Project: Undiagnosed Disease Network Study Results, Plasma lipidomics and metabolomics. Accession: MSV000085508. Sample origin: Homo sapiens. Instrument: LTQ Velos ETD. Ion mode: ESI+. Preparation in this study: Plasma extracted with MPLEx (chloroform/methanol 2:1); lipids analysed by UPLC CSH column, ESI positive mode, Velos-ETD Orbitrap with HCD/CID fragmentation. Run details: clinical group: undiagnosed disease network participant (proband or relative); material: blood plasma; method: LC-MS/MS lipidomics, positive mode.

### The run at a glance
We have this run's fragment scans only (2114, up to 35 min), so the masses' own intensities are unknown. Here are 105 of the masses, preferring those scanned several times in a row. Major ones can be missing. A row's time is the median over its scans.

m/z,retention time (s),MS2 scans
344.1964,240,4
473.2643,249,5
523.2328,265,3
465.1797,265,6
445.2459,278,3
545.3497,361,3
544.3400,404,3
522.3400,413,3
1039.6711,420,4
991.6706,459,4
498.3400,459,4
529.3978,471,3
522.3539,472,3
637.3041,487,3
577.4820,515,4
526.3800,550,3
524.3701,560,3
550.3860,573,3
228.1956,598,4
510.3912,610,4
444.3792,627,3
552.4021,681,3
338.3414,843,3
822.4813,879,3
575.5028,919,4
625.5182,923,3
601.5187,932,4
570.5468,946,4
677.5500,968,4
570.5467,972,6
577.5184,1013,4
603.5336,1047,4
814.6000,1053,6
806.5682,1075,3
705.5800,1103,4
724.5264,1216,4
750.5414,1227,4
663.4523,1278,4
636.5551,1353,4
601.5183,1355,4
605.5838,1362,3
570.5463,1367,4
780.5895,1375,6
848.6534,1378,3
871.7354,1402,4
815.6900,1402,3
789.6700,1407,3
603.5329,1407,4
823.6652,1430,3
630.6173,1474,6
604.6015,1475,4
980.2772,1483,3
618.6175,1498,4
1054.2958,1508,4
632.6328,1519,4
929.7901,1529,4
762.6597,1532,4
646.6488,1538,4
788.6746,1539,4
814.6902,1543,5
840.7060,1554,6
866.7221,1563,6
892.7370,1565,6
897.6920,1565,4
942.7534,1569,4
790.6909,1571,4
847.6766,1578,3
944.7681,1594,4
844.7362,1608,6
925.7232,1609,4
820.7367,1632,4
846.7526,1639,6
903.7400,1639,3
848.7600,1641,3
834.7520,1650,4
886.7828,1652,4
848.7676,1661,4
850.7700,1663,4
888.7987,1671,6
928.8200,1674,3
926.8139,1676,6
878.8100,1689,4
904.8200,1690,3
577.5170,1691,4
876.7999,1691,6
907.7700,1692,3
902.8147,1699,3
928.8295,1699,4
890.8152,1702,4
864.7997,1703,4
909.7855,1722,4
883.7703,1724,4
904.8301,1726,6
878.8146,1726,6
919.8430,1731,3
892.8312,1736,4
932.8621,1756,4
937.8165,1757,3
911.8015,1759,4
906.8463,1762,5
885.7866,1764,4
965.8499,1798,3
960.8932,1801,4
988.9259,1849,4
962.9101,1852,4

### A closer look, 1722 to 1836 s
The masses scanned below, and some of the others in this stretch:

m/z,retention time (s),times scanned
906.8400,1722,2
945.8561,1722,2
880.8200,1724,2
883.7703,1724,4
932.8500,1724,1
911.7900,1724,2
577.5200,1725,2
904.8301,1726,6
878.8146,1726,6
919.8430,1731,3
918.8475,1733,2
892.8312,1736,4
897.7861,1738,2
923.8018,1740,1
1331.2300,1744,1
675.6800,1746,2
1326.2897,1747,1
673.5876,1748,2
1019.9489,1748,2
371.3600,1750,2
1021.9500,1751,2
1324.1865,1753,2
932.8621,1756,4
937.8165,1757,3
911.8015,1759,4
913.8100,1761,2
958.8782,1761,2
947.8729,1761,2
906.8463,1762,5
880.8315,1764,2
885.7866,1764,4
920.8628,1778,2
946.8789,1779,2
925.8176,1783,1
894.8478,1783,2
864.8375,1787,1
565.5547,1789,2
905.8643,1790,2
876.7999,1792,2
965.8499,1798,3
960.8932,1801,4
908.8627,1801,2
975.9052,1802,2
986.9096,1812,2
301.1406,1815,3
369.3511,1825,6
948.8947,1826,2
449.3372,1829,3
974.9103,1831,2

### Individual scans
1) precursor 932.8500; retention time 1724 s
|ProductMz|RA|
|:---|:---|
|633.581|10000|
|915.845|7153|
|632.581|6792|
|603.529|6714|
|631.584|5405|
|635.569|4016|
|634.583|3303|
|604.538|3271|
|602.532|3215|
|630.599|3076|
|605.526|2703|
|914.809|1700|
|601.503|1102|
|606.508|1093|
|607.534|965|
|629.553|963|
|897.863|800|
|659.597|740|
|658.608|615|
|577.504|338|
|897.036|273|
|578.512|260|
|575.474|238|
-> Best ion formula, uncertain: C59H112NO6+. What was isolated is the M+2 isotope of that ion.

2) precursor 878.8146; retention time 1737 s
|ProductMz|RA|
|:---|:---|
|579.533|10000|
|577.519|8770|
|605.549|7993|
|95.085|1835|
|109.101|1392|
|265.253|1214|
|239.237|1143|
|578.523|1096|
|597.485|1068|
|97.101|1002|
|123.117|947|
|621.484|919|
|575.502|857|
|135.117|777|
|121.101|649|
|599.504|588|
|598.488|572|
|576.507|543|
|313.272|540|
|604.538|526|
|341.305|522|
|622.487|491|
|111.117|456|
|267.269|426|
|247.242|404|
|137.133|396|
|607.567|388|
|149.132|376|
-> triacylglycerol; TG 52:1; C55H104O6; [M+NH4]+.
Annotated peaks: 605.549 C39H73O4+; 579.533 C37H71O4+; 577.519 C37H69O4+; 341.305 C21H41O3+; 313.272 C19H37O3+; 267.269 C18H35O+; 265.253 C18H33O+; 247.242 C18H31+; 239.237 C16H31O+; 135.117 C10H15+; 123.117 C9H15+; 121.101 C9H13+; 111.117 C8H15+; 109.101 C8H13+; 97.101 C7H13+; 95.085 C7H11+

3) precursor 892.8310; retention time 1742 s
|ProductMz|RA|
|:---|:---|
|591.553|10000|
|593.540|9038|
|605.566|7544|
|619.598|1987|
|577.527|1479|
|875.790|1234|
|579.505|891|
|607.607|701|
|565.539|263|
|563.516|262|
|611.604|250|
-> Best ion formula, uncertain: C56H110NO6+. This scan alone may not settle the call.

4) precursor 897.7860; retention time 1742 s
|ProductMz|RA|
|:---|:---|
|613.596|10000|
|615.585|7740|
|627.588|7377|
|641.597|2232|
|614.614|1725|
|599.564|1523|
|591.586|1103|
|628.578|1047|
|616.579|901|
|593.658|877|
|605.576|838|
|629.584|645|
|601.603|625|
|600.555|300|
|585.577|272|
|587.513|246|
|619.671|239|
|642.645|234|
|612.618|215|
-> Best ion formula, uncertain: C56H106NaO6+. This scan alone may not settle the call.

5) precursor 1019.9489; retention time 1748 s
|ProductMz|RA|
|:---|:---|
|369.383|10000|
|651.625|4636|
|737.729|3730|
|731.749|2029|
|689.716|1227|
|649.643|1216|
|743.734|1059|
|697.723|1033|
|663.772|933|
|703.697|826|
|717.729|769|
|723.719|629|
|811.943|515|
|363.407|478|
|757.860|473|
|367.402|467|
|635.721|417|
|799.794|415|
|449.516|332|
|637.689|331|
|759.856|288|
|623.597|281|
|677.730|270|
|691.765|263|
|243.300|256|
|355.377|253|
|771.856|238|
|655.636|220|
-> Best ion formula, uncertain: C72H123O2+. This scan alone may not settle the call. Much of the strong signal is not assigned to this ion.

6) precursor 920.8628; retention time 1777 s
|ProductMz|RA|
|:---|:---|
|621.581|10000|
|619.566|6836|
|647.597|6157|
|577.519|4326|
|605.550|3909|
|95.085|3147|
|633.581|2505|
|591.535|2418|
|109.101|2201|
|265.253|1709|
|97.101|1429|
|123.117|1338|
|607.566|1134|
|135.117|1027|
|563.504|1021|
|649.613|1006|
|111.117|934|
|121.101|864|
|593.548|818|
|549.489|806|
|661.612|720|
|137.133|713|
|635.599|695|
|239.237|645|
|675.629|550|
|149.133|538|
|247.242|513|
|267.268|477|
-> Lipid: TG 55:1 (C58H110O6, [M+NH4]+).
Annotated peaks: 675.629 C44H83O4+; 661.612 C43H81O4+; 649.613 C42H81O4+; 647.597 C42H79O4+; 635.599 C41H79O4+; 633.581 C41H77O4+; 621.581 C40H77O4+; 619.566 C40H75O4+; 607.566 C39H75O4+; 605.550 C39H73O4+; 593.548 C38H73O4+; 591.535 C38H71O4+; 577.519 C37H69O4+; 563.504 C36H67O4+; 549.489 C35H65O4+; 267.268 C18H35O+; 265.253 C18H33O+; 247.242 C18H31+; 239.237 C16H31O+; 149.133 C11H17+; 137.133 C10H17+; 135.117 C10H15+; 123.117 C9H15+; 121.101 C9H13+; 111.117 C8H15+; 109.101 C8H13+; 97.101 C7H13+; 95.085 C7H11+

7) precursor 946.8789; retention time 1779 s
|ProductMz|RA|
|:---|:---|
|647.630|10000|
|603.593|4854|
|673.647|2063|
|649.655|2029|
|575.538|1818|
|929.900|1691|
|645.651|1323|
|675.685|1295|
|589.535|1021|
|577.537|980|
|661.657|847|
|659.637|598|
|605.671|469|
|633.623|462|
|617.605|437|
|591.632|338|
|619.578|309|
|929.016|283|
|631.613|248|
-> Best ion formula, uncertain: C60H116NO6+. (p = 0.88).
Annotated peaks: 673.647 C45H85O3+; 647.630 C43H83O3+; 645.651 C44H85O2+; 575.538 C38H71O3+

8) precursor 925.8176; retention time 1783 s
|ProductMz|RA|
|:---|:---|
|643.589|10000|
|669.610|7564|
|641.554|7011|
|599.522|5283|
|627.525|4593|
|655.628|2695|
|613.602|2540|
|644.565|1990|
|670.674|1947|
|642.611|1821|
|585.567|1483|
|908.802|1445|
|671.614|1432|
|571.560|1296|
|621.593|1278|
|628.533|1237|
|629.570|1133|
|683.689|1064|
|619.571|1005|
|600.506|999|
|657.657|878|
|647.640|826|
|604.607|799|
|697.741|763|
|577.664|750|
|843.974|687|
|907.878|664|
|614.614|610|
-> Appears at about the same time as scan 6, and together they fit one molecule, C58H110O6, as [M+NH4]+ there and [M+Na]+ here. The ion is then C58H110NaO6+.

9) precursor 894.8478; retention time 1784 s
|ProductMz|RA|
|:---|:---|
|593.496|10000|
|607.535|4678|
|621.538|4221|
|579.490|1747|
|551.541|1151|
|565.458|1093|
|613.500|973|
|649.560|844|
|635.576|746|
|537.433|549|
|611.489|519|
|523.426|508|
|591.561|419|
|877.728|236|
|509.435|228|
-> Best ion formula, uncertain: C56H112NO6+. Much of the strong signal is not assigned to this ion.

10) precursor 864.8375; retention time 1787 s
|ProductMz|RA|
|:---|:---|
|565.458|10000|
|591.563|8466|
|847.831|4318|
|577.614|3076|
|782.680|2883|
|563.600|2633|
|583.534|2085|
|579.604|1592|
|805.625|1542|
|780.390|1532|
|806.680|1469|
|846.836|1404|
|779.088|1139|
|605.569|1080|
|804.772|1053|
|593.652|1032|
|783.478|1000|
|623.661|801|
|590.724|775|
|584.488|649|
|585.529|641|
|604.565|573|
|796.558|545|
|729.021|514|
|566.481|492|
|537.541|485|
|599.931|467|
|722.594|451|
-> Best ion formula, uncertain: C55H110NO5+.

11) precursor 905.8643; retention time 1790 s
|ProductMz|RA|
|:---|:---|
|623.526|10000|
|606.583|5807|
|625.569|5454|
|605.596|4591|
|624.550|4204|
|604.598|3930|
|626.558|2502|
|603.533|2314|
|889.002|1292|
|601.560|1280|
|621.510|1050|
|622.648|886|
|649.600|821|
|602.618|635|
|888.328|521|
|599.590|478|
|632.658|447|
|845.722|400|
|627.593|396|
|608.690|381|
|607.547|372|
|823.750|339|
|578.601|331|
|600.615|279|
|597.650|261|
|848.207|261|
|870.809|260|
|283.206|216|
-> Best ion formula, uncertain: C57H113N2O5+. This ion alone may not settle the call.

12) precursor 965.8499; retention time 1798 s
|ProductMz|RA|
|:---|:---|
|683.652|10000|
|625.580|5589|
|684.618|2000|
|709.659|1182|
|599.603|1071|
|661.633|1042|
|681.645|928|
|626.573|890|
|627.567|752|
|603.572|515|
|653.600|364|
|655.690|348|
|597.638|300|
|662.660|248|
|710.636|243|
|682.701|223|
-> Ion formula C61H114NaO6+; adduct and structure open. This scan alone may not settle the call.

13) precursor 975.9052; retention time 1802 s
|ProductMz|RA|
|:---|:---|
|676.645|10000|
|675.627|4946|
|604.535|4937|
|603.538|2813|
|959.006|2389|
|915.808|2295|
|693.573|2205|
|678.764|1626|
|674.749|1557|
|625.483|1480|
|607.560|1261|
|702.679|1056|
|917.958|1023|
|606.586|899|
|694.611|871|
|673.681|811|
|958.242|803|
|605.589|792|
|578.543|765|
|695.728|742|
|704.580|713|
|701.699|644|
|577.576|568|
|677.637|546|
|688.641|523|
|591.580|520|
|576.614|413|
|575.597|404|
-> Best ion formula, uncertain: C61H119N2O6+. This ion alone may not settle the call.

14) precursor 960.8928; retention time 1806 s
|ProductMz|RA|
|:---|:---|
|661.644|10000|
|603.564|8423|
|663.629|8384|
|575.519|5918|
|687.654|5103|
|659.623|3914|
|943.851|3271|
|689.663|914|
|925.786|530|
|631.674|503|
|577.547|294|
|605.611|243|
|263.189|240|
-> Ion formula C61H118NO6+; adduct and structure open.

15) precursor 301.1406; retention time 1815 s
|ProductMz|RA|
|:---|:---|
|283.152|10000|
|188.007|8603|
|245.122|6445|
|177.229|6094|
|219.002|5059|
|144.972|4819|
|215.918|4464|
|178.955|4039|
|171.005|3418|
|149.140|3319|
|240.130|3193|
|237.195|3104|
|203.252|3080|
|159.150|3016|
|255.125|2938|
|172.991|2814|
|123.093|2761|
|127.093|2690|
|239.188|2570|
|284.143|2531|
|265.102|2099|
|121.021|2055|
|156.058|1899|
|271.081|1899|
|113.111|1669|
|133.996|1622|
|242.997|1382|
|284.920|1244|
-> Best ion formula, uncertain: C16H22NaO4+.

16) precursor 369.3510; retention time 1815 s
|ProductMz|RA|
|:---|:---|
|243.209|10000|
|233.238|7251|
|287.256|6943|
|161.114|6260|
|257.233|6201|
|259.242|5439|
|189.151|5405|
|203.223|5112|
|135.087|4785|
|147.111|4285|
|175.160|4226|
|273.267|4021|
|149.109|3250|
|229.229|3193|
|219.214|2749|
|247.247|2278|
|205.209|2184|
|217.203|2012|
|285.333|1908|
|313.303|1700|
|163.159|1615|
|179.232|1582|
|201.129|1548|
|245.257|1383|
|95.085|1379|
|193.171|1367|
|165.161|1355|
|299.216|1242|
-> Best ion formula, uncertain: C27H45+. Much of the strong signal is not assigned to this ion.

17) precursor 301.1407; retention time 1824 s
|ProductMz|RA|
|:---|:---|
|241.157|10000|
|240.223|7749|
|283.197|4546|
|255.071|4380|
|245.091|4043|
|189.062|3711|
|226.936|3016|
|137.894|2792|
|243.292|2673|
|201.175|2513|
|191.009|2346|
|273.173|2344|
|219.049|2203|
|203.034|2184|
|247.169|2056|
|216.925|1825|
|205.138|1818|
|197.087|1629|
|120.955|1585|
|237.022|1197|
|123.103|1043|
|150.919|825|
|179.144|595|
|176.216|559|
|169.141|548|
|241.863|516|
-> Best ion formula, uncertain: C16H22NaO4+.

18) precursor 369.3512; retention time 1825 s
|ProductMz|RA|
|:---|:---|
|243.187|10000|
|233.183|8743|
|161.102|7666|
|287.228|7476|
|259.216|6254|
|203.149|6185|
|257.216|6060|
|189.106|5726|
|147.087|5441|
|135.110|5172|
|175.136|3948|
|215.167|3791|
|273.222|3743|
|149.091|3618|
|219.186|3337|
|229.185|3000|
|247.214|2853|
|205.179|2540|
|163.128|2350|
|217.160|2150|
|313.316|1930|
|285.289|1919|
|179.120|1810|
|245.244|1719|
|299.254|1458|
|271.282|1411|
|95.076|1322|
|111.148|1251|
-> Best ion formula, uncertain: C27H45+. This scan alone may not settle the call. Much of the strong signal is not assigned to this ion.

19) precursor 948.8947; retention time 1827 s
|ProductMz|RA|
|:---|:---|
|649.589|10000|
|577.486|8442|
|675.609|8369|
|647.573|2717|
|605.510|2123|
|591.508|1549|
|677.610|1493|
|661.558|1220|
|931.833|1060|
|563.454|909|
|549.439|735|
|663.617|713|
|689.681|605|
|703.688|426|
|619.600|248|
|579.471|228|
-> Best ion formula, uncertain: C60H118NO6+. Much of the strong signal is not assigned to this ion.

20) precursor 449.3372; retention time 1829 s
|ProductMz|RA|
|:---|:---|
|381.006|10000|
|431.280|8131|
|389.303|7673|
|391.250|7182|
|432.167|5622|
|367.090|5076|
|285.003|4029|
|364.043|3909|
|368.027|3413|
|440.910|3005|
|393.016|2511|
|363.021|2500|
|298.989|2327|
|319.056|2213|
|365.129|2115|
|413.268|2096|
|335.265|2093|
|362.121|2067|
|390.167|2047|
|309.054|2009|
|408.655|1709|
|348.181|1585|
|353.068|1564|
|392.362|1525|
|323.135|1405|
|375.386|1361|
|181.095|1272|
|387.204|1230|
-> Best ion formula, uncertain: C26H45N2O4+. This scan alone may not settle the call. Much of the strong signal is not assigned to this ion.

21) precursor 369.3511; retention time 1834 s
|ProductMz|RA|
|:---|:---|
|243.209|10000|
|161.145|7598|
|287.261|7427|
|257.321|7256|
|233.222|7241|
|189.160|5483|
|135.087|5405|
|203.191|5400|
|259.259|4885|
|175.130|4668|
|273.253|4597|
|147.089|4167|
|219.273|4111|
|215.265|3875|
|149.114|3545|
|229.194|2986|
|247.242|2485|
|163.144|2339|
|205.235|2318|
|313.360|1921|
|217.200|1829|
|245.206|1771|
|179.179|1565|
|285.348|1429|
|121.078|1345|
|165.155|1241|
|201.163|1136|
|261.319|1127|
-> Best ion formula, uncertain: C27H45+. This scan alone may not settle the call. Much of the strong signal is not assigned to this ion.

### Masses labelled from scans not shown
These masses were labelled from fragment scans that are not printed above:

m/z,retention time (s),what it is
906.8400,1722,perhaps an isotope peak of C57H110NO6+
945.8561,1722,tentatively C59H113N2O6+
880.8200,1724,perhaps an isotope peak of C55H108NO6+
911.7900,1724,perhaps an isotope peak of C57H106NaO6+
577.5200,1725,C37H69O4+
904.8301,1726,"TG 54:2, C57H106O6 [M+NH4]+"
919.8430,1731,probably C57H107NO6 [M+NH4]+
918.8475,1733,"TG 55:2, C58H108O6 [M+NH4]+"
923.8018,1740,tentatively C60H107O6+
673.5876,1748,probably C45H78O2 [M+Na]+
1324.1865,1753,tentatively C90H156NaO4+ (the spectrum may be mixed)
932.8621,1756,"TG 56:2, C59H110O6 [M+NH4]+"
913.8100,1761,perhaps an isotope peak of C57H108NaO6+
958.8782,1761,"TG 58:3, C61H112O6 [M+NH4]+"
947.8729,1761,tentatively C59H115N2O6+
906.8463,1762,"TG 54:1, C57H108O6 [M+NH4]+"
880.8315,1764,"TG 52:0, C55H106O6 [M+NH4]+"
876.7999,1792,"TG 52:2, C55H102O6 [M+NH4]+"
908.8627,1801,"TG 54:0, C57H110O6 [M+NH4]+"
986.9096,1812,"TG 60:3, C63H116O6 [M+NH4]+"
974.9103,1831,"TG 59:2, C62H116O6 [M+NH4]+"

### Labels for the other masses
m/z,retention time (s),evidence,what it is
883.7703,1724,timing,probably [M+Na]+ of the molecule that gives 878.8146 (TG 52:1)
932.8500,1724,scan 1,perhaps an isotope peak of C59H112NO6+
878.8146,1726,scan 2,"TG 52:1, C55H104O6 [M+NH4]+"
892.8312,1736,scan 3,tentatively C56H110NO6+
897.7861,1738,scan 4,tentatively C56H106NaO6+
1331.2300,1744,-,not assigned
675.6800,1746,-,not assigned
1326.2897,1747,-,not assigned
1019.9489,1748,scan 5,tentatively C72H123O2+ (the spectrum may be mixed)
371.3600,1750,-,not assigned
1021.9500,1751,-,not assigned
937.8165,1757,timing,probably [M+Na]+ of the molecule that gives 932.8621 (TG 56:2)
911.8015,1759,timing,probably [M+Na]+ of the molecule that gives 906.8463 (TG 54:1)
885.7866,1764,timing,probably [M+Na]+ of the molecule that gives 880.8315 (TG 52:0)
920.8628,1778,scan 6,"TG 55:1, C58H110O6 [M+NH4]+"
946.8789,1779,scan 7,tentatively C60H116NO6+
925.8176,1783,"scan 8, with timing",probably [M+Na]+ of the molecule that gives 920.8628 (TG 55:1)
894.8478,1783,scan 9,tentatively C56H112NO6+ (the spectrum may be mixed)
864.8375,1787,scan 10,tentatively C55H110NO5+
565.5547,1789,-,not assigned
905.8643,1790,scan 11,tentatively C57H113N2O5+
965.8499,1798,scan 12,probably C61H114NaO6+
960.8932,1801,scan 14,probably C61H118NO6+
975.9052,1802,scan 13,tentatively C61H119N2O6+
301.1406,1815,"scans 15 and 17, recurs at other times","tentatively C16H22NaO4+ (perhaps background, or a peak's tail)"
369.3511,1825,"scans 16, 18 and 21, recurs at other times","tentatively C27H45+ (the spectrum may be mixed) (perhaps background, or a peak's tail)"
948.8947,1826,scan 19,tentatively C60H118NO6+ (the spectrum may be mixed)
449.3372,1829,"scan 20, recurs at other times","tentatively C26H45N2O4+ (the spectrum may be mixed) (perhaps background, or a peak's tail)"

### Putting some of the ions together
- At 1726 s, 2 masses probably come from one molecule, TG 52:1 (C55H104O6): 878.8146 [M+NH4]+ and 883.7703 [M+Na]+.
- At 1756 s, 2 masses probably come from one molecule, TG 56:2 (C59H110O6): 932.8621 [M+NH4]+ and 937.8165 [M+Na]+.
- At 1762 s, 2 masses probably come from one molecule, TG 54:1 (C57H108O6): 906.8463 [M+NH4]+ and 911.8015 [M+Na]+.
- At 1764 s, 2 masses probably come from one molecule, TG 52:0 (C55H106O6): 880.8315 [M+NH4]+ and 885.7866 [M+Na]+.
- At 1778 s, 2 masses probably come from one molecule, TG 55:1 (C58H110O6): 920.8628 [M+NH4]+ and 925.8176 [M+Na]+.